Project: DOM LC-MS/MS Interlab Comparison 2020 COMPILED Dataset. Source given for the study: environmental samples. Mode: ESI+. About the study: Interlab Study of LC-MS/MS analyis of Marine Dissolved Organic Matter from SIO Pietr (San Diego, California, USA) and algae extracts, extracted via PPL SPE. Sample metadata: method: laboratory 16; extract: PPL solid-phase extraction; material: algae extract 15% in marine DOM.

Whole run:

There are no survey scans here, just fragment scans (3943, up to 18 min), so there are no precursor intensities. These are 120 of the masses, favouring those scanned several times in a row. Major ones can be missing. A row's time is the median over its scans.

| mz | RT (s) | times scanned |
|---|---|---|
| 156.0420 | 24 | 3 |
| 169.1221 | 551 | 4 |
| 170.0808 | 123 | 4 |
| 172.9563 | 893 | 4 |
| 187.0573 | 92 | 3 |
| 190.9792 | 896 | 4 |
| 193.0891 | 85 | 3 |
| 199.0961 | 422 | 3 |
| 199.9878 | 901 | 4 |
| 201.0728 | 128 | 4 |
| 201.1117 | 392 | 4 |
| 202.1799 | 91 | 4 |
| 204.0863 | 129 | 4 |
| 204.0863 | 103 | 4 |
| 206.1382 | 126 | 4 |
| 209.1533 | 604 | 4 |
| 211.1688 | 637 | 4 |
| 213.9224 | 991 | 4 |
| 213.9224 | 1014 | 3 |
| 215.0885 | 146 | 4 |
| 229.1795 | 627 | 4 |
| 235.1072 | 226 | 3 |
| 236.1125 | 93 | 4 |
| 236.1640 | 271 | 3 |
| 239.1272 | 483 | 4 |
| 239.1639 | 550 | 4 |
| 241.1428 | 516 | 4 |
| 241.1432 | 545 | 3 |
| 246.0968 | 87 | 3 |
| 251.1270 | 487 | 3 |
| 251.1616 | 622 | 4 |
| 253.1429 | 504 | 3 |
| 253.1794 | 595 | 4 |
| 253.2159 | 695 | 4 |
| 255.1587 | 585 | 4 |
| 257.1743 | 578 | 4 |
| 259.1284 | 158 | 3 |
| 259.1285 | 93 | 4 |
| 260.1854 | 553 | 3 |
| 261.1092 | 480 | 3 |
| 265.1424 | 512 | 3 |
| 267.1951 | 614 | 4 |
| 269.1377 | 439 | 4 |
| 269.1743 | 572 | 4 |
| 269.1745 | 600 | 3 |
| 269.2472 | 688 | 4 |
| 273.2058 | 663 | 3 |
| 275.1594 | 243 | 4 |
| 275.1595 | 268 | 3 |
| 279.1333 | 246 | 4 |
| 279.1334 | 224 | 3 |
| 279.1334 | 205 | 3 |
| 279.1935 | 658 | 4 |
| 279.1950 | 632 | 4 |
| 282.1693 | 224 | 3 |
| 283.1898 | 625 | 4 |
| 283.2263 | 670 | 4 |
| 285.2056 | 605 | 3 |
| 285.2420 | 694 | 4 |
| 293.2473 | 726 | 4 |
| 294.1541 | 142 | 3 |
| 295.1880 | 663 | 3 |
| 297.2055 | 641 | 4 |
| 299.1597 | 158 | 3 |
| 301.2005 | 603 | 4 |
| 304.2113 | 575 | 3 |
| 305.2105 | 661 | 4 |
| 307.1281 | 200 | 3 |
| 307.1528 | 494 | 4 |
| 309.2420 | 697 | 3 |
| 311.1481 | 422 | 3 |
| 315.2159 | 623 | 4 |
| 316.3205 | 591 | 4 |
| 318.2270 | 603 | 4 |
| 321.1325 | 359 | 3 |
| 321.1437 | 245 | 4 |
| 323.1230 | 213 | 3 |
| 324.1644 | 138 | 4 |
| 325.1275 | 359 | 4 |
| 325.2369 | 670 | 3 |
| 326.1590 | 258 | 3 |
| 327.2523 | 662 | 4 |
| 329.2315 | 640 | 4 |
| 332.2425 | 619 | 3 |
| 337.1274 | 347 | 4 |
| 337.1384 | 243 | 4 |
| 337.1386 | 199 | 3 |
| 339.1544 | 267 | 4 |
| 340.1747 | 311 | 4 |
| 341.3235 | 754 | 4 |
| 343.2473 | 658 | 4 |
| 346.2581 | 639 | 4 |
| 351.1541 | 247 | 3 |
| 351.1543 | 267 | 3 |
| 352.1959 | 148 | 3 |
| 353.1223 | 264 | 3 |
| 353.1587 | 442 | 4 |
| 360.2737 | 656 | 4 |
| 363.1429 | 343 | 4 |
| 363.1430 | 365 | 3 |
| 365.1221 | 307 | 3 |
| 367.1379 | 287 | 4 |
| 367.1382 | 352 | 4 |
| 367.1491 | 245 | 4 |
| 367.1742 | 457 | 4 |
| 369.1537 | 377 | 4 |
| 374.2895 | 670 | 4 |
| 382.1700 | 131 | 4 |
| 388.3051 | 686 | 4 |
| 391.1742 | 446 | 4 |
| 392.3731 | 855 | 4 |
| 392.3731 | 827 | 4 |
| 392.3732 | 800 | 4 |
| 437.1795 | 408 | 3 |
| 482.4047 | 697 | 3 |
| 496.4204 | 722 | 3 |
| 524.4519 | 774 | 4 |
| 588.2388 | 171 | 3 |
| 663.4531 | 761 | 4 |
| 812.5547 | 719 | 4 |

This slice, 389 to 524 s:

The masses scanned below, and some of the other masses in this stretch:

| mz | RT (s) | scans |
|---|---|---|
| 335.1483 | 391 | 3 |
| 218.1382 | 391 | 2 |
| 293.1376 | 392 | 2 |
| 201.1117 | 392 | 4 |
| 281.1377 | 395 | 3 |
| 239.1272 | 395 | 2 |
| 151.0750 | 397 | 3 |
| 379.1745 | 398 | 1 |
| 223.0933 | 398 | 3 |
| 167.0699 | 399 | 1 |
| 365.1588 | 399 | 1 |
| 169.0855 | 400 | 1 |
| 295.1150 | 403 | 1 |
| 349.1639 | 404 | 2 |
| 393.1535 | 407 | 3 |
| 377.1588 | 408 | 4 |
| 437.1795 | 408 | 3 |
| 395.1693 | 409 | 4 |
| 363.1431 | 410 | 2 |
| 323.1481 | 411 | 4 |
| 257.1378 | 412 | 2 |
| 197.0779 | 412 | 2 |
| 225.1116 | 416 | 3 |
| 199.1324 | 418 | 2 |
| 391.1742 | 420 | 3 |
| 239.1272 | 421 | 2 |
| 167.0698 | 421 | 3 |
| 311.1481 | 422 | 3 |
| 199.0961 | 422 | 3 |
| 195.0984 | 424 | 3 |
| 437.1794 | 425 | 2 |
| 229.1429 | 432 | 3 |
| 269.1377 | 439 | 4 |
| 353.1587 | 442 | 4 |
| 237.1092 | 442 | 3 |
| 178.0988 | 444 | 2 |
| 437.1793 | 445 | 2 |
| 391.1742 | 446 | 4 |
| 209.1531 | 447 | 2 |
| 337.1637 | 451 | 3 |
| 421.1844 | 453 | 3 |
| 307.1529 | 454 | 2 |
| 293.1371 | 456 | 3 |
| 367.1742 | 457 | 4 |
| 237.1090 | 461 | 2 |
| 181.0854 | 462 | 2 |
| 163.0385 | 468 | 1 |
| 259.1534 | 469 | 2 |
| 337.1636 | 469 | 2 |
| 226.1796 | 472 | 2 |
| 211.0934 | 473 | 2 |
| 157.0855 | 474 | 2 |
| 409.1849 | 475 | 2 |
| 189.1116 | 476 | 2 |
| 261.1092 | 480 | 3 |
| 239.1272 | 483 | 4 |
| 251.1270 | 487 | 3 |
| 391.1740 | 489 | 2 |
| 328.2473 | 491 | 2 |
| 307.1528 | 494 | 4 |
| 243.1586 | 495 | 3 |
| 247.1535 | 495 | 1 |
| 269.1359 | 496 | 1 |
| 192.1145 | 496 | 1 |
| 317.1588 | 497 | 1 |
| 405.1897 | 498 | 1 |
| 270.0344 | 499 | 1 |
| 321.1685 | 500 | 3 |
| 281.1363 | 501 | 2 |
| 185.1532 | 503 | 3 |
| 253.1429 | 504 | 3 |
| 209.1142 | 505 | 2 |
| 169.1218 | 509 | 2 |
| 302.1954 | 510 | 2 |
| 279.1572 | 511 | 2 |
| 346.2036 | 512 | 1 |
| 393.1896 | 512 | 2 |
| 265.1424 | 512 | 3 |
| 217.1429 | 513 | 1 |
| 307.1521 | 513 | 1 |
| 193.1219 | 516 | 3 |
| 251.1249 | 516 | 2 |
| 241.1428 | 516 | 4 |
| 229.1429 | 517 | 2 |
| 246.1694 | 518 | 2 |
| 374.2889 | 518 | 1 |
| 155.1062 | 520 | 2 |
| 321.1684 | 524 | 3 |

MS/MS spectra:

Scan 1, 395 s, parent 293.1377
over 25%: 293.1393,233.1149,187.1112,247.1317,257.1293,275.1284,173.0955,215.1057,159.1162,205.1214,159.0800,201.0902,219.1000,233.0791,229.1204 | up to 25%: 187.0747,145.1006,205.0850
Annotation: Ion formula C16H21O5+; adduct and structure open. Confidence 1.00.
Peak formulas, by exact mass:
  m/z 293.1393 C16H21O5+ (precursor)
  m/z 247.1317 C15H19O3+ (CH2O2 lost)
  m/z 215.1057 C14H15O2+ (C2H6O3 lost)
  m/z 205.1214 C13H17O2+ (C3H4O3 lost)
  m/z 205.0850 C12H13O3+ (C4H8O2 lost)
  m/z 201.0902 C13H13O2+ (C3H8O3 lost)
  m/z 187.1112 C13H15O+
  m/z 187.0747 C12H11O2+
  m/z 173.0955 C12H13O+
  m/z 159.1162 C12H15+
  m/z 159.0800 C11H11O+
  m/z 145.1006 C11H13+

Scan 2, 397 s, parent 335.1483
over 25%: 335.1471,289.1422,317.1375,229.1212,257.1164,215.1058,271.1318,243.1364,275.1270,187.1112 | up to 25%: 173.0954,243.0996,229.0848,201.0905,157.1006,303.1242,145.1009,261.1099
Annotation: Ion C18H23O6+, likely [M+H]+ of C18H22O6; structure open. Confidence 0.79.
Peak formulas, by exact mass:
  m/z 335.1471 C18H23O6+ (precursor)
  m/z 317.1375 C18H21O5+ (H2O lost)
  m/z 289.1422 C17H21O4+ (CH2O2 lost)
  m/z 275.1270 C16H19O4+ (C2H4O2 lost)
  m/z 271.1318 C17H19O3+ (CH2O2 + H2O lost)
  m/z 257.1164 C16H17O3+ (C2H6O3 lost)
  m/z 243.1364 C16H19O2+ (C2H4O4 lost)
  m/z 229.1212 C15H17O2+
  m/z 229.0848 C14H13O3+
  m/z 215.1058 C14H15O2+
  m/z 201.0905 C13H13O2+
  m/z 187.1112 C13H15O+
  m/z 173.0954 C12H13O+
  m/z 157.1006 C12H13+
  m/z 145.1009 C11H13+

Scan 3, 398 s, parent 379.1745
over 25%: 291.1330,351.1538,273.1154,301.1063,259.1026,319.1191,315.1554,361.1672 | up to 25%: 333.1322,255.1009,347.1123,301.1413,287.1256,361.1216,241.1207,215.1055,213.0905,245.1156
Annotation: Ion C20H27O7+, likely [M+H]+ of C20H26O7; structure open.

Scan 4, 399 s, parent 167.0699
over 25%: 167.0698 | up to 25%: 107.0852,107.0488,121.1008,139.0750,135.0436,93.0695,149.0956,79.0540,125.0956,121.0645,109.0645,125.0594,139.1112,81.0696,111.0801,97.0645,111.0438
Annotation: Ion formula C9H11O3+; adduct and structure open. Confidence 1.00.
Peak formulas, by exact mass:
  m/z 167.0698 C9H11O3+ (precursor)
  m/z 139.0750 C8H11O2+ (CO lost)
  m/z 135.0436 C8H7O2+ (CH4O lost)
  m/z 125.0594 C7H9O2+ (C2H2O lost)
  m/z 121.0645 C8H9O+ (CH2O2 lost)
  m/z 111.0801 C7H11O+ (C2O2 lost)
  m/z 111.0438 C6H7O2+ (C3H4O lost)
  m/z 109.0645 C7H9O+ (C2H2O2 lost)
  m/z 107.0488 C7H7O+ (C2H4O2 lost)
  m/z 97.0645 C6H9O+ (C3H2O2 lost)
  m/z 93.0695 C7H9+ (C2H2O3 lost)
  m/z 81.0696 C6H9+ (C3H2O3 lost)
  m/z 79.0540 C6H7+ (C3H4O3 lost)

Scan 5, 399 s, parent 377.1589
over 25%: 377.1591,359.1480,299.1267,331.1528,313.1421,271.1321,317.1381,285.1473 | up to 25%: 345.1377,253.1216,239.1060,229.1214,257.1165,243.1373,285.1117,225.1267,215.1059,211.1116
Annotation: Ion formula C20H25O7+; adduct and structure open. Confidence 1.00.
Peak formulas, by exact mass:
  m/z 377.1591 C20H25O7+ (precursor)
  m/z 359.1480 C20H23O6+ (H2O lost)
  m/z 331.1528 C19H23O5+ (CH2O2 lost)
  m/z 317.1381 C18H21O5+ (C2H4O2 lost)
  m/z 313.1421 C19H21O4+ (CH2O2 + H2O lost)
  m/z 299.1267 C18H19O4+ (C2H6O3 lost)
  m/z 285.1473 C18H21O3+ (C2H4O4 lost)
  m/z 285.1117 C17H17O4+ (C3H8O3 lost)
  m/z 271.1321 C17H19O3+
  m/z 257.1165 C16H17O3+
  m/z 253.1216 C17H17O2+
  m/z 243.1373 C16H19O2+
  m/z 239.1060 C16H15O2+
  m/z 229.1214 C15H17O2+
  m/z 225.1267 C16H17O+
  m/z 215.1059 C14H15O2+
  m/z 211.1116 C15H15O+

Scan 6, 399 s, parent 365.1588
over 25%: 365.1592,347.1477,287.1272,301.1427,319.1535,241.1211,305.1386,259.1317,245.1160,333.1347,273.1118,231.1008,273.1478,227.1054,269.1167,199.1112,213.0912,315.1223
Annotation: Ion formula C19H25O7+; adduct and structure open. Confidence 1.00.
Peak formulas, by exact mass:
  m/z 365.1592 C19H25O7+ (precursor)
  m/z 347.1477 C19H23O6+ (H2O lost)
  m/z 319.1535 C18H23O5+ (CH2O2 lost)
  m/z 315.1223 C18H19O5+
  m/z 305.1386 C17H21O5+ (C2H4O2 lost)
  m/z 301.1427 C18H21O4+ (CH2O2 + H2O lost)
  m/z 287.1272 C17H19O4+ (C2H6O3 lost)
  m/z 273.1478 C17H21O3+ (C2H4O4 lost)
  m/z 273.1118 C16H17O4+ (C3H8O3 lost)
  m/z 269.1167 C17H17O3+
  m/z 259.1317 C16H19O3+
  m/z 245.1160 C15H17O3+
  m/z 241.1211 C16H17O2+
  m/z 231.1008 C14H15O3+
  m/z 227.1054 C15H15O2+
  m/z 213.0912 C14H13O2+
  m/z 199.1112 C14H15O+

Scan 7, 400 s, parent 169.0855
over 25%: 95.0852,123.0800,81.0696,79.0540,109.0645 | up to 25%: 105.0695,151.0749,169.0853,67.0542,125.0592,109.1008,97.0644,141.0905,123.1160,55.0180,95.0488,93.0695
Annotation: Ion formula C9H13O3+; adduct and structure open. Confidence 1.00.
Peak formulas, by exact mass:
  m/z 169.0853 C9H13O3+ (precursor)
  m/z 151.0749 C9H11O2+ (H2O lost)
  m/z 141.0905 C8H13O2+ (CO lost)
  m/z 125.0592 C7H9O2+ (C2H4O lost)
  m/z 123.0800 C8H11O+ (CH2O2 lost)
  m/z 109.0645 C7H9O+ (C2H4O2 lost)
  m/z 105.0695 C8H9+ (CH2O2 + H2O lost)
  m/z 97.0644 C6H9O+ (C3H4O2 lost)
  m/z 95.0852 C7H11+ (C2H2O3 lost)
  m/z 81.0696 C6H9+ (C3H4O3 lost)
  m/z 79.0540 C6H7+ (C3H6O3 lost)
  m/z 67.0542 C5H7+
  m/z 55.0180 C3H3O+

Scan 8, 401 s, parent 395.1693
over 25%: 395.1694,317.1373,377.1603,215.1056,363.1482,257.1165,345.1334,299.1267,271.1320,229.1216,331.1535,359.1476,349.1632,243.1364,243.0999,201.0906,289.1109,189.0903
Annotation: Ion C20H27O8+, likely [M+H]+ of C20H26O8; structure open. Confidence 0.95.
Peak formulas, by exact mass:
  m/z 395.1694 C20H27O8+ (precursor)
  m/z 359.1476 C20H23O6+ (2 H2O lost)
  m/z 349.1632 C19H25O6+ (CH2O2 lost)
  m/z 345.1334 C19H21O6+
  m/z 331.1535 C19H23O5+ (CH2O2 + H2O lost)
  m/z 317.1373 C18H21O5+ (C2H6O3 lost)
  m/z 299.1267 C18H19O4+
  m/z 271.1320 C17H19O3+
  m/z 257.1165 C16H17O3+
  m/z 229.1216 C15H17O2+
  m/z 215.1056 C14H15O2+
  m/z 201.0906 C13H13O2+
  m/z 189.0903 C12H13O2+
Structure candidates for C20H26O8 [M+H]+, most likely first:
  COC1C2OC(=O)C(C3C4OC4C4(CC(C(C)O)C(=O)O4)C13C)C21OC1(C)C, p=0.06
  COC(=O)C(C)C1OC(=O)C=C2C1C(O)C1OC(=O)C3(C)CCC(O)C2(C)C13, p=0.06
  CC=C1C(=O)OC2(C)CC3OC(=O)C(COC)C34OC12CCC(C)(O)CC4=O, p=0.04
  COC1C2OC(=O)C3C2C(C)(C)OC32C3OC3C3(CC(C(C)O)C(=O)O3)C12C (in silico), p=0.03
  other, p=0.81

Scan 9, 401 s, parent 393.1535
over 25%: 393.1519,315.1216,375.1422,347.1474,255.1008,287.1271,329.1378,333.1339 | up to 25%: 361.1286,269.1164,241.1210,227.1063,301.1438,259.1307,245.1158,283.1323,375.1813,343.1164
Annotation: Ion formula C20H25O8+; adduct and structure open. Confidence 1.00.
Peak formulas, by exact mass:
  m/z 393.1519 C20H25O8+ (precursor)
  m/z 375.1422 C20H23O7+ (H2O lost)
  m/z 361.1286 C19H21O7+ (CH4O lost)
  m/z 347.1474 C19H23O6+ (CH2O2 lost)
  m/z 343.1164 C19H19O6+
  m/z 329.1378 C19H21O5+ (CH2O2 + H2O lost)
  m/z 315.1216 C18H19O5+ (C2H6O3 lost)
  m/z 301.1438 C18H21O4+ (C2H4O4 lost)
  m/z 287.1271 C17H19O4+
  m/z 283.1323 C18H19O3+
  m/z 269.1164 C17H17O3+
  m/z 255.1008 C16H15O3+
  m/z 245.1158 C15H17O3+
  m/z 241.1210 C16H17O2+
  m/z 227.1063 C15H15O2+

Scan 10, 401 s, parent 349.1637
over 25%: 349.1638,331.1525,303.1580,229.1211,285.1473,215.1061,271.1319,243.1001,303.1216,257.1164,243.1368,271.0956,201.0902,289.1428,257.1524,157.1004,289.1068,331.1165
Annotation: Ion formula C19H25O6+; adduct and structure open. Confidence 1.00.
Peak formulas, by exact mass:
  m/z 349.1638 C19H25O6+ (precursor)
  m/z 331.1525 C19H23O5+ (H2O lost)
  m/z 303.1580 C18H23O4+ (CH2O2 lost)
  m/z 303.1216 C17H19O5+ (C2H6O lost)
  m/z 289.1428 C17H21O4+ (C2H4O2 lost)
  m/z 289.1068 C16H17O5+ (C3H8O lost)
  m/z 285.1473 C18H21O3+ (CH2O2 + H2O lost)
  m/z 271.1319 C17H19O3+ (C2H6O3 lost)
  m/z 271.0956 C16H15O4+
  m/z 257.1524 C17H21O2+ (C2H4O4 lost)
  m/z 257.1164 C16H17O3+ (C3H8O3 lost)
  m/z 243.1368 C16H19O2+
  m/z 243.1001 C15H15O3+
  m/z 229.1211 C15H17O2+
  m/z 215.1061 C14H15O2+
  m/z 201.0902 C13H13O2+
  m/z 157.1004 C12H13+

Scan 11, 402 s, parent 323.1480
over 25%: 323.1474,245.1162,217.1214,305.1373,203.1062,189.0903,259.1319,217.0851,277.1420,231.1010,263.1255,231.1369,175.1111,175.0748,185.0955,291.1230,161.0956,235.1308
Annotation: Ion C17H23O6+, likely [M+H]+ of C17H22O6; structure open. Confidence 0.87.
Peak formulas, by exact mass:
  m/z 323.1474 C17H23O6+ (precursor)
  m/z 305.1373 C17H21O5+ (H2O lost)
  m/z 291.1230 C16H19O5+ (CH4O lost)
  m/z 277.1420 C16H21O4+ (CH2O2 lost)
  m/z 259.1319 C16H19O3+ (CH2O2 + H2O lost)
  m/z 245.1162 C15H17O3+ (C2H6O3 lost)
  m/z 231.1369 C15H19O2+ (C2H4O4 lost)
  m/z 231.1010 C14H15O3+ (C3H8O3 lost)
  m/z 217.1214 C14H17O2+
  m/z 217.0851 C13H13O3+
  m/z 203.1062 C13H15O2+
  m/z 189.0903 C12H13O2+
  m/z 185.0955 C13H13O+
  m/z 175.1111 C12H15O+
  m/z 175.0748 C11H11O2+
  m/z 161.0956 C11H13O+

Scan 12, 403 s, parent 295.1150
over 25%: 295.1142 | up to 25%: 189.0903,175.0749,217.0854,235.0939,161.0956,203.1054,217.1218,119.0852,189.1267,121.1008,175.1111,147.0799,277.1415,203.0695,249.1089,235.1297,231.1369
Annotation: Ion formula C13H20NaO6+; adduct and structure open. This ion alone may not settle the call. Confidence 0.98.
Peak formulas, by exact mass:
  m/z 295.1142 C13H20NaO6+ (precursor)
  m/z 249.1089 C12H18NaO4+ (CH2O2 lost)
  m/z 235.0939 C11H16NaO4+ (C2H4O2 lost)
  m/z 217.0854 C13H13O3+
  m/z 203.1054 C13H15O2+
  m/z 203.0695 C12H11O3+
  m/z 189.0903 C12H13O2+
  m/z 175.1111 C12H15O+
  m/z 175.0749 C11H11O2+
  m/z 161.0956 C11H13O+
  m/z 147.0799 C10H11O+
  m/z 121.1008 C9H13+
  m/z 119.0852 C9H11+

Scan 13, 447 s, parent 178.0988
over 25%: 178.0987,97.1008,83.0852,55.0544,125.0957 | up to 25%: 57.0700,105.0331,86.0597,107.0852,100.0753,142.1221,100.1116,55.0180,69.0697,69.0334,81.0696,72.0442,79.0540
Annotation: Ion C8H17ClNO+, likely [M+H]+ of C8H16ClNO; structure open. Confidence 0.93.
Peak formulas, by exact mass:
  m/z 178.0987 C8H17ClNO+ (precursor)
  m/z 142.1221 C8H16NO+ (HCl lost)
  m/z 100.1116 C6H14N+ (C2H3ClO lost)
  m/z 100.0753 C5H10NO+ (C3H7Cl lost)
  m/z 97.1008 C7H13+ (CH4ClNO lost)
  m/z 86.0597 C4H8NO+ (C4H9Cl lost)
  m/z 83.0852 C6H11+ (C2H6ClNO lost)
  m/z 81.0696 C6H9+
  m/z 79.0540 C6H7+
  m/z 72.0442 C3H6NO+
  m/z 69.0697 C5H9+
  m/z 69.0334 C4H5O+
  m/z 57.0700 C4H9+
  m/z 55.0544 C4H7+
  m/z 55.0180 C3H3O+
Structure candidates for C8H16ClNO [M+H]+, most likely first:
  8-chlorooctanamide, NC(=O)CCCCCCCCl, p=0.51
  other, p=0.49

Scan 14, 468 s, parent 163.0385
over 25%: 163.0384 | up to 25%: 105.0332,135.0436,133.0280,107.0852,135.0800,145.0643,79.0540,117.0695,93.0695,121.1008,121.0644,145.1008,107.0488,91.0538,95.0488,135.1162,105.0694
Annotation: Ion formula C9H7O3+; adduct and structure open. Confidence 0.99.
Peak formulas, by exact mass:
  m/z 163.0384 C9H7O3+ (precursor)
  m/z 135.0436 C8H7O2+ (CO lost)
  m/z 133.0280 C8H5O2+ (CH2O lost)
  m/z 107.0488 C7H7O+ (C2O2 lost)
  m/z 105.0332 C7H5O+ (C2H2O2 lost)
  m/z 91.0538 C7H7+ (C2O3 lost)
  m/z 79.0540 C6H7+ (C3O3 lost)

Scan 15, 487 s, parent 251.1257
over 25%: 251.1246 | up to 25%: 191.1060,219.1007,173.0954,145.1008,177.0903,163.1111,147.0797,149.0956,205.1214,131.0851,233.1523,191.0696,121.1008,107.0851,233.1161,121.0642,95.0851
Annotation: Ion formula C12H20NaO4+; adduct and structure open. Confidence 0.90.
Peak formulas, by exact mass:
  m/z 251.1246 C12H20NaO4+ (precursor)
  m/z 191.1060 C12H15O2+
  m/z 177.0903 C11H13O2+
  m/z 173.0954 C12H13O+
  m/z 163.1111 C11H15O+
  m/z 149.0956 C10H13O+
  m/z 147.0797 C10H11O+
  m/z 145.1008 C11H13+
  m/z 131.0851 C10H11+
  m/z 121.1008 C9H13+
  m/z 121.0642 C8H9O+
  m/z 107.0851 C8H11+
  m/z 95.0851 C7H11+

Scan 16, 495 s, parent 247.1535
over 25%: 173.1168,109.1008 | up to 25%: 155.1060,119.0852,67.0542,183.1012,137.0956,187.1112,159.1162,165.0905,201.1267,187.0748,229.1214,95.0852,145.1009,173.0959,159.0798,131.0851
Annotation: [M+H]+ of C12H22O5; a weak lead is dimethyl 2-hydroxydecanedioate, COC(=O)CCCCCCCC(O)C(=O)OC or something close to it. Confidence 0.51.
Peak formulas, by exact mass:
  m/z 183.1012 C10H15O3+
  m/z 173.1168 C9H17O3+ (C3H6O2 lost)
  m/z 165.0905 C10H13O2+
  m/z 159.0798 C11H11O+
  m/z 155.1060 C9H15O2+ (C3H8O3 lost)
  m/z 145.1009 C11H13+
  m/z 137.0956 C9H13O+
  m/z 131.0851 C10H11+
  m/z 119.0852 C9H11+
  m/z 109.1008 C8H13+
  m/z 95.0852 C7H11+
  m/z 67.0542 C5H7+
Structure candidates for C12H22O5 [M+H]+, most likely first:
  dimethyl 2-hydroxydecanedioate, COC(=O)CCCCCCCC(O)C(=O)OC, p=0.24
  other, p=0.76

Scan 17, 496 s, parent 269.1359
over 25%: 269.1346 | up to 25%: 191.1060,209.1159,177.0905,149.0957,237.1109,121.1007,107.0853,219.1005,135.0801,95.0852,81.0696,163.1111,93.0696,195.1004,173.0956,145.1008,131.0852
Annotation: Comes out with scan 16, and the two masses fit one molecule, C12H22O5, as [M+H]+ there and [M+Na]+ here. So this ion is probably C12H22NaO5+.
Peak formulas, by exact mass:
  m/z 269.1346 C12H22NaO5+ (precursor)
  m/z 209.1159 C12H17O3+
  m/z 195.1004 C11H15O3+
  m/z 191.1060 C12H15O2+
  m/z 177.0905 C11H13O2+
  m/z 173.0956 C12H13O+
  m/z 163.1111 C11H15O+
  m/z 149.0957 C10H13O+
  m/z 145.1008 C11H13+
  m/z 135.0801 C9H11O+
  m/z 131.0852 C10H11+
  m/z 121.1007 C9H13+
  m/z 107.0853 C8H11+
  m/z 95.0852 C7H11+
  m/z 93.0696 C7H9+
  m/z 81.0696 C6H9+

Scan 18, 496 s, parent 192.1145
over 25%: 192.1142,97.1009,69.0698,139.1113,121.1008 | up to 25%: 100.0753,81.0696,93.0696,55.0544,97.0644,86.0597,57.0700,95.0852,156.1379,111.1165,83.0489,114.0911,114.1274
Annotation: Mass differences fit HCl to 156.1379. Fragments with one fitting formula: 156.1379 C9H18NO+, 139.1113 C9H15O+, 121.1008 C9H13+, 114.1274 C7H16N+, 114.0911 C6H12NO+, 111.1165 C8H15+, 100.0753 C5H10NO+, 97.1009 C7H13+, 97.0644 C6H9O+, 95.0852 C7H11+, 93.0696 C7H9+, 86.0597 C4H8NO+, 83.0489 C5H7O+, 81.0696 C6H9+, 69.0698 C5H9+, 57.0700 C4H9+, 55.0544 C4H7+.

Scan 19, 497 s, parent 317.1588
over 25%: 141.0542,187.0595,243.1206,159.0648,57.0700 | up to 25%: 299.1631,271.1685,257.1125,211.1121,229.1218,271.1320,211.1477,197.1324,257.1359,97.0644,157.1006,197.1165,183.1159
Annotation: Ion formula C15H25O7+; adduct and structure open. A better scan would help confirm this. Confidence 0.91.
Peak formulas, by exact mass:
  m/z 197.1165 C11H17O3+
  m/z 187.0595 C8H11O5+
  m/z 183.1159 C14H15+
  m/z 159.0648 C7H11O4+
  m/z 157.1006 C12H13+
  m/z 141.0542 C7H9O3+
  m/z 97.0644 C6H9O+
  m/z 57.0700 C4H9+

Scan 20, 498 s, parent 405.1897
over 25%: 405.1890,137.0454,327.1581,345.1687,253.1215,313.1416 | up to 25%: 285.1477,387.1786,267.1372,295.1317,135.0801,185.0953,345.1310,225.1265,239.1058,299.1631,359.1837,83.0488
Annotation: Ion C22H29O7+, likely [M+H]+ of C22H28O7; structure open. Confidence 0.82.
Peak formulas, by exact mass:
  m/z 405.1890 C22H29O7+ (precursor)
  m/z 387.1786 C22H27O6+ (H2O lost)
  m/z 359.1837 C21H27O5+ (CH2O2 lost)
  m/z 345.1687 C20H25O5+ (C2H4O2 lost)
  m/z 327.1581 C20H23O4+ (C2H6O3 lost)
  m/z 313.1416 C19H21O4+ (C3H8O3 lost)
  m/z 299.1631 C19H23O3+
  m/z 295.1317 C19H19O3+
  m/z 285.1477 C18H21O3+
  m/z 267.1372 C18H19O2+
  m/z 253.1215 C17H17O2+
  m/z 239.1058 C16H15O2+
  m/z 225.1265 C16H17O+
  m/z 185.0953 C13H13O+
  m/z 135.0801 C9H11O+
  m/z 83.0488 C5H7O+
Structure candidates for C22H28O7 [M+H]+, most likely first:
  COC1=CC(C)C2CC3OC(=O)CC4C(CO)=C(OC)C(=O)C(C2(C)C1=O)C34C, p=0.04
  COC1=CC(C)C2C(O)C3OC(=O)CC4C(C)=C(OC)C(=O)C(C2(C)C1=O)C43C (in silico), p=0.04
  COC1=C(OC)C(=O)C2(C)C(C1)CC1OC(=O)CC3C(C)=C(OC)C(=O)C2C13C, p=0.03
  other, p=0.89

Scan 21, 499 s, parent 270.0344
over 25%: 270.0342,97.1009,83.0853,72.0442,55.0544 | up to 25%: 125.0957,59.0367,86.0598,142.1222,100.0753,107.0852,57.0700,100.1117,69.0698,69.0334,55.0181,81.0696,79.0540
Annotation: Tentative formulas, best first: C12H13ClNO2S+, score 0.88. The first would be C12H12ClNO2S as [M+H]+. Under C12H13ClNO2S+: assigned ions: 107.0852 C8H11+, 100.0753 C5H10NO+, 86.0598 C4H8NO+, 83.0853 C6H11+, 81.0696 C6H9+, 79.0540 C6H7+, 72.0442 C3H6NO+, 69.0698 C5H9+, 69.0334 C4H5O+, 57.0700 C4H9+, 55.0544 C4H7+, 55.0181 C3H3O+.

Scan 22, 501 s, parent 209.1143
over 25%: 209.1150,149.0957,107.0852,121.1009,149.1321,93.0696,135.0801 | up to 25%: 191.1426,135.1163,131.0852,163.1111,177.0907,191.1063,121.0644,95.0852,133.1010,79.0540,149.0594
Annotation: Ion C10H18NaO3+, likely [M+Na]+ of C10H18O3; structure open. Confidence 0.74.
Peak formulas, by exact mass:
  m/z 209.1150 C10H18NaO3+ (precursor)
  m/z 149.0957 C10H13O+
  m/z 135.1163 C10H15+
  m/z 135.0801 C9H11O+
  m/z 133.1010 C10H13+
  m/z 131.0852 C10H11+
  m/z 121.1009 C9H13+
  m/z 121.0644 C8H9O+
  m/z 107.0852 C8H11+
  m/z 95.0852 C7H11+
  m/z 93.0696 C7H9+
  m/z 79.0540 C6H7+

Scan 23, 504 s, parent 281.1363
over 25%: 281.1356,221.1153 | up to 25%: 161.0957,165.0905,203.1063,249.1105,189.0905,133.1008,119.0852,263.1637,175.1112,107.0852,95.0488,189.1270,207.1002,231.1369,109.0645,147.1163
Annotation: Ion C13H22NaO5+, likely [M+Na]+ of C13H22O5; structure open. This ion alone may not settle the call. Confidence 0.71.
Peak formulas, by exact mass:
  m/z 281.1356 C13H22NaO5+ (precursor)
  m/z 221.1153 C11H18NaO3+ (C2H4O2 lost)
  m/z 207.1002 C12H15O3+
  m/z 203.1063 C13H15O2+
  m/z 189.1270 C13H17O+
  m/z 189.0905 C12H13O2+
  m/z 175.1112 C12H15O+
  m/z 165.0905 C10H13O2+
  m/z 161.0957 C11H13O+
  m/z 147.1163 C11H15+
  m/z 133.1008 C10H13+
  m/z 119.0852 C9H11+
  m/z 109.0645 C7H9O+
  m/z 107.0852 C8H11+
  m/z 95.0488 C6H7O+

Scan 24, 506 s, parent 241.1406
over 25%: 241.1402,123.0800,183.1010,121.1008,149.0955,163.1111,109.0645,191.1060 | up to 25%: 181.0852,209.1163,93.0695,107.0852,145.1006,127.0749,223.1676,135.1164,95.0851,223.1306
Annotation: Tentatively 2-(2-hydroxyethoxy)ethyl heptanoate, CCCCCCC(=O)OCCOCCO (C11H22O4, [M+Na]+). This ion alone may not settle the call. Confidence 0.60.
Peak formulas, by exact mass:
  m/z 241.1402 C11H22NaO4+ (precursor)
  m/z 223.1306 C11H20NaO3+ (H2O lost)
  m/z 163.1111 C11H15O+
  m/z 149.0955 C10H13O+
  m/z 145.1006 C11H13+
  m/z 135.1164 C10H15+
  m/z 127.0749 C7H11O2+
  m/z 123.0800 C8H11O+
  m/z 121.1008 C9H13+
  m/z 109.0645 C7H9O+
  m/z 107.0852 C8H11+
  m/z 95.0851 C7H11+
  m/z 93.0695 C7H9+

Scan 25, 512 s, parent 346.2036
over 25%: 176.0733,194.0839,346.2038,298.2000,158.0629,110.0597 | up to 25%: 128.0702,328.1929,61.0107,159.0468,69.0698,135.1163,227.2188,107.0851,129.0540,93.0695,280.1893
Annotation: Tentative composition C17H32NO4S+. Confidence 0.87.
Peak formulas, by exact mass:
  m/z 346.2038 C17H32NO4S+ (precursor)
  m/z 328.1929 C17H30NO3S+ (H2O lost)
  m/z 298.2000 C16H28NO4+ (CH4S lost)
  m/z 194.0839 C7H16NO3S+
  m/z 176.0733 C7H14NO2S+
  m/z 159.0468 C7H11O2S+
  m/z 158.0629 C7H12NOS+
  m/z 135.1163 C10H15+
  m/z 128.0702 C6H10NO2+
  m/z 110.0597 C6H8NO+
  m/z 107.0851 C8H11+
  m/z 69.0698 C5H9+
  m/z 61.0107 C2H5S+

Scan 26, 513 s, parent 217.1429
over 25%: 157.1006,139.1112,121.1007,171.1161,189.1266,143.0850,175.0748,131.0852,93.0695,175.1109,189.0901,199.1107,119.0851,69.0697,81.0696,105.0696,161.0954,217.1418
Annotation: Ion C11H21O4+, likely [M+H]+ of C11H20O4; structure open. Confidence 0.78.
Peak formulas, by exact mass:
  m/z 217.1418 C11H21O4+ (precursor)
  m/z 139.1112 C9H15O+ (C2H6O3 lost)
  m/z 131.0852 C10H11+
  m/z 121.1007 C9H13+
  m/z 119.0851 C9H11+
  m/z 105.0696 C8H9+
  m/z 93.0695 C7H9+
  m/z 81.0696 C6H9+
  m/z 69.0697 C5H9+

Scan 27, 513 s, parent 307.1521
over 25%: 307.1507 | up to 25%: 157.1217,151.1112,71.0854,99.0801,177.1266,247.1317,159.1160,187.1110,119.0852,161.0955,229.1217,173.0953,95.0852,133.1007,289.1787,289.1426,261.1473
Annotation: Mass differences fit CH2O2 to 261.1473, C2H4O2 to 247.1317, C6H10O4 to 161.0955. Fragments with one fitting formula: 159.1160 C12H15+, 157.1217 C9H17O2+, 151.1112 C10H15O+, 133.1007 C10H13+, 119.0852 C9H11+, 99.0801 C6H11O+, 95.0852 C7H11+, 71.0854 C5H11+. Tentative formulas, best first: C15H24NaO5+, score 0.13. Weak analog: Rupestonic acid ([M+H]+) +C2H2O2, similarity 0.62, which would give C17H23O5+.

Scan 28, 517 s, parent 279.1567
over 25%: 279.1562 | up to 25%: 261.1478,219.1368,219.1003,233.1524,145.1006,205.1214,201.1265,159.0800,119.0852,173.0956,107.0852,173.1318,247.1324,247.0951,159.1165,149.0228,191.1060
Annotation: Tentative composition C14H24NaO4+. This ion alone may not settle the call. Confidence 0.89.
Peak formulas, by exact mass:
  m/z 279.1562 C14H24NaO4+ (precursor)
  m/z 219.1368 C14H19O2+
  m/z 205.1214 C13H17O2+
  m/z 201.1265 C14H17O+
  m/z 191.1060 C12H15O2+
  m/z 173.1318 C13H17+
  m/z 173.0956 C12H13O+
  m/z 159.1165 C12H15+
  m/z 159.0800 C11H11O+
  m/z 145.1006 C11H13+
  m/z 119.0852 C9H11+
  m/z 107.0852 C8H11+

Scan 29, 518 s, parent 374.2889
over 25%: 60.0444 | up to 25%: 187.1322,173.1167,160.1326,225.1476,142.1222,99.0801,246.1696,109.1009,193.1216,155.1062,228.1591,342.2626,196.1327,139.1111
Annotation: Ion C20H40NO5+, likely [M+H]+ of C20H39NO5; structure open. Confidence 0.75.
Peak formulas, by exact mass:
  m/z 246.1696 C12H24NO4+
  m/z 228.1591 C12H22NO3+
  m/z 193.1216 C12H17O2+
  m/z 187.1322 C10H19O3+
  m/z 173.1167 C9H17O3+
  m/z 160.1326 C8H18NO2+
  m/z 155.1062 C9H15O2+
  m/z 142.1222 C8H16NO+
  m/z 109.1009 C8H13+
  m/z 99.0801 C6H11O+
  m/z 60.0444 C2H6NO+

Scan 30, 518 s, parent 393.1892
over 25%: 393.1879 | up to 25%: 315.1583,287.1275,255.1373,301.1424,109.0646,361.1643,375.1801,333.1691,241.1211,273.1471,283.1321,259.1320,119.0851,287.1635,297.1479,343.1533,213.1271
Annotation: Ion C21H29O7+, likely [M+H]+ of C21H28O7; structure open. Confidence 0.85.
Peak formulas, by exact mass:
  m/z 393.1879 C21H29O7+ (precursor)
  m/z 375.1801 C21H27O6+ (H2O lost)
  m/z 361.1643 C20H25O6+ (CH4O lost)
  m/z 343.1533 C20H23O5+
  m/z 333.1691 C19H25O5+ (C2H4O2 lost)
  m/z 315.1583 C19H23O4+ (C2H6O3 lost)
  m/z 301.1424 C18H21O4+ (C3H8O3 lost)
  m/z 297.1479 C19H21O3+
  m/z 287.1635 C18H23O3+
  m/z 287.1275 C17H19O4+
  m/z 283.1321 C18H19O3+
  m/z 273.1471 C17H21O3+
  m/z 259.1320 C16H19O3+
  m/z 255.1373 C17H19O2+
  m/z 241.1211 C16H17O2+
  m/z 213.1271 C15H17O+
  m/z 119.0851 C9H11+
  m/z 109.0646 C7H9O+

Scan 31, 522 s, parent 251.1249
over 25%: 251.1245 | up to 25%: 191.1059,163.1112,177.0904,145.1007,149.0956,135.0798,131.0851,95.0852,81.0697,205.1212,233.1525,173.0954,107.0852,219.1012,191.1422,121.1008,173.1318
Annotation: Tentative composition C12H20NaO4+. Confidence 0.60.
Peak formulas, by exact mass:
  m/z 251.1245 C12H20NaO4+ (precursor)
  m/z 191.1059 C12H15O2+
  m/z 177.0904 C11H13O2+
  m/z 173.0954 C12H13O+
  m/z 163.1112 C11H15O+
  m/z 149.0956 C10H13O+
  m/z 145.1007 C11H13+
  m/z 135.0798 C9H11O+
  m/z 131.0851 C10H11+
  m/z 121.1008 C9H13+
  m/z 107.0852 C8H11+
  m/z 95.0852 C7H11+
  m/z 81.0697 C6H9+

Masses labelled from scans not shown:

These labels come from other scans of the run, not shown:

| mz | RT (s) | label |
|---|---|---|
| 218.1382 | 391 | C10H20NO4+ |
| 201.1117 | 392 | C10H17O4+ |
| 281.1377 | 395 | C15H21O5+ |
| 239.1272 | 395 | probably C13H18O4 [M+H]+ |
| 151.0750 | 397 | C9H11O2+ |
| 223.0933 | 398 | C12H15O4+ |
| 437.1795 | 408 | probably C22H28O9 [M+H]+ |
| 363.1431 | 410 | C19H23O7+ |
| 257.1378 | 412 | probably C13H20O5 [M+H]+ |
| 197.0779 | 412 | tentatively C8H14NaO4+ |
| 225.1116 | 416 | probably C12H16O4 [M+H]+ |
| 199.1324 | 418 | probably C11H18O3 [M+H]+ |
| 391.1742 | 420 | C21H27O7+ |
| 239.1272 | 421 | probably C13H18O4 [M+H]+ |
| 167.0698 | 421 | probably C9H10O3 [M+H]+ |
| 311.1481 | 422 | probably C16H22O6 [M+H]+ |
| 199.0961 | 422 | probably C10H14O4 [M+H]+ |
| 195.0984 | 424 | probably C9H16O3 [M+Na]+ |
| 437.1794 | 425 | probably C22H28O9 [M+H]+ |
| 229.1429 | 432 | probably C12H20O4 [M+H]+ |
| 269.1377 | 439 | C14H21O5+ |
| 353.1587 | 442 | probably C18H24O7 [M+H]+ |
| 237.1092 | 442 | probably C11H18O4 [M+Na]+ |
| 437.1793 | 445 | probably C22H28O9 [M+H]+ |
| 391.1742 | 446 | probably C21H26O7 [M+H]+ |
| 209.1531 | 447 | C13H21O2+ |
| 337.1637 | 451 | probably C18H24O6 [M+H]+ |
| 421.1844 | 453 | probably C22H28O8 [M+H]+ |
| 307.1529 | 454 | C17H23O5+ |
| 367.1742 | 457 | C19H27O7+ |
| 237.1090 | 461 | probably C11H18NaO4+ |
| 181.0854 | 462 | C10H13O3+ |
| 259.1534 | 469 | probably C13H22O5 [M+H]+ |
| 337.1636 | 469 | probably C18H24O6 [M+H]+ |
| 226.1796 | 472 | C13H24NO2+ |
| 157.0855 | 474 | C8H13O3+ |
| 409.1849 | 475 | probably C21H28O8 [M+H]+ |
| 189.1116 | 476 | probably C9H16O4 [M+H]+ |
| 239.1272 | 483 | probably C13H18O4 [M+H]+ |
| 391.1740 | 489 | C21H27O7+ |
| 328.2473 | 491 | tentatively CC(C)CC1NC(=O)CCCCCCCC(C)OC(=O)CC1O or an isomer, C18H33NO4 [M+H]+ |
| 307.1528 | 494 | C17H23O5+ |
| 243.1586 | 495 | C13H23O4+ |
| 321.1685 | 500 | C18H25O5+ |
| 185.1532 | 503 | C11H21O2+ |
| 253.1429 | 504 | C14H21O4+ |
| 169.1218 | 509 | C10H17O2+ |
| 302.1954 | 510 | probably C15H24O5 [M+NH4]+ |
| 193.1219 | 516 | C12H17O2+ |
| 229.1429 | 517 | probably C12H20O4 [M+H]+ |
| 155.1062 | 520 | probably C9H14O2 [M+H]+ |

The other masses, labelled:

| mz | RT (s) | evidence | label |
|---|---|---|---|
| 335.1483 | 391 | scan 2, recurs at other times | probably C18H22O6 [M+H]+ (perhaps background, or a peak's tail) |
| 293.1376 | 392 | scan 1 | C16H21O5+ |
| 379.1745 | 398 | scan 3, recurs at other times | probably C20H26O7 [M+H]+ (perhaps background, or a peak's tail) |
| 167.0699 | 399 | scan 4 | C9H11O3+ |
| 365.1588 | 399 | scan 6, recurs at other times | C19H25O7+ (perhaps background, or a peak's tail) |
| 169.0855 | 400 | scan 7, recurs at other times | C9H13O3+ (perhaps background, or a peak's tail) |
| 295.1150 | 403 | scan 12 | probably C13H20NaO6+ |
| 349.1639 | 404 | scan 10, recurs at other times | C19H25O6+ (perhaps background, or a peak's tail) |
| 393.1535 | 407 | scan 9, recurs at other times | C20H25O8+ (perhaps background, or a peak's tail) |
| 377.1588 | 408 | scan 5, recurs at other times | C20H25O7+ (perhaps background, or a peak's tail) |
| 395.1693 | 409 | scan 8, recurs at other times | probably C20H26O8 [M+H]+ (perhaps background, or a peak's tail) |
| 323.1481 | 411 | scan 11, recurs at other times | probably C17H22O6 [M+H]+ (perhaps background, or a peak's tail) |
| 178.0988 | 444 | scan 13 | probably C8H16ClNO [M+H]+ |
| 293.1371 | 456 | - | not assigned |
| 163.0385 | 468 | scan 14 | C9H7O3+ |
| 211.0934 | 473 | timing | probably [M+Na]+ of the molecule that gives 189.1116 (C9H16O4) |
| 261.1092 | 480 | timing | probably [M+Na]+ of the molecule that gives 239.1272 (C13H18O4) |
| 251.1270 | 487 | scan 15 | C12H20NaO4+ |
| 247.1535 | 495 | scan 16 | tentatively dimethyl 2-hydroxydecanedioate or an isomer, C12H22O5 [M+H]+ |
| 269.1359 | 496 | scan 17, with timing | probably [M+Na]+ of the molecule that gives 247.1535 (tentatively dimethyl 2-hydroxydecanedioate or an isomer) |
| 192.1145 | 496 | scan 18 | not assigned |
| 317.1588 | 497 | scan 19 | probably C15H25O7+ |
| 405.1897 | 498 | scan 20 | probably C22H28O7 [M+H]+ |
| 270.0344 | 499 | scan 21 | not assigned |
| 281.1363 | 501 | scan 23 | probably C13H22O5 [M+Na]+ |
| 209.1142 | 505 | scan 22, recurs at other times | probably C10H18O3 [M+Na]+ (perhaps background, or a peak's tail) |
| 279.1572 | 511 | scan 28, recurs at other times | tentatively C14H24NaO4+ (perhaps background, or a peak's tail) |
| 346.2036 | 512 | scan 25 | tentatively C17H32NO4S+ |
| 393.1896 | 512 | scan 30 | probably C21H28O7 [M+H]+ |
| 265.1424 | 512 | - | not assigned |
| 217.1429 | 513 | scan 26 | probably C11H20O4 [M+H]+ |
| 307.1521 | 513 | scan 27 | not assigned |
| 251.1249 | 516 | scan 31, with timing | probably [M+Na]+ of the molecule that gives 229.1429 (C12H20O4) |
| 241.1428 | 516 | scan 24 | tentatively 2-(2-hydroxyethoxy)ethyl heptanoate, C11H22O4 [M+Na]+, usually a lab contaminant |
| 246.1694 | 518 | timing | probably [M+NH4]+ of the molecule that gives 229.1429 (C12H20O4) |
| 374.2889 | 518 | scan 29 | probably C20H39NO5 [M+H]+ |
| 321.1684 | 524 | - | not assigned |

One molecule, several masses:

- At 476 s, 2 masses probably come from one molecule, C9H16O4: 189.1116 [M+H]+ and 211.0934 [M+Na]+.
- At 483 s, 2 masses probably come from one molecule, C13H18O4: 239.1272 [M+H]+ and 261.1092 [M+Na]+.
- At 495 s, 2 masses probably come from one molecule, tentatively dimethyl 2-hydroxydecanedioate or an isomer (C12H22O5): 247.1535 [M+H]+ and 269.1359 [M+Na]+.
- At 517 s, 3 masses probably come from one molecule, C12H20O4: 229.1429 [M+H]+, 251.1249 [M+Na]+ and 246.1694 [M+NH4]+.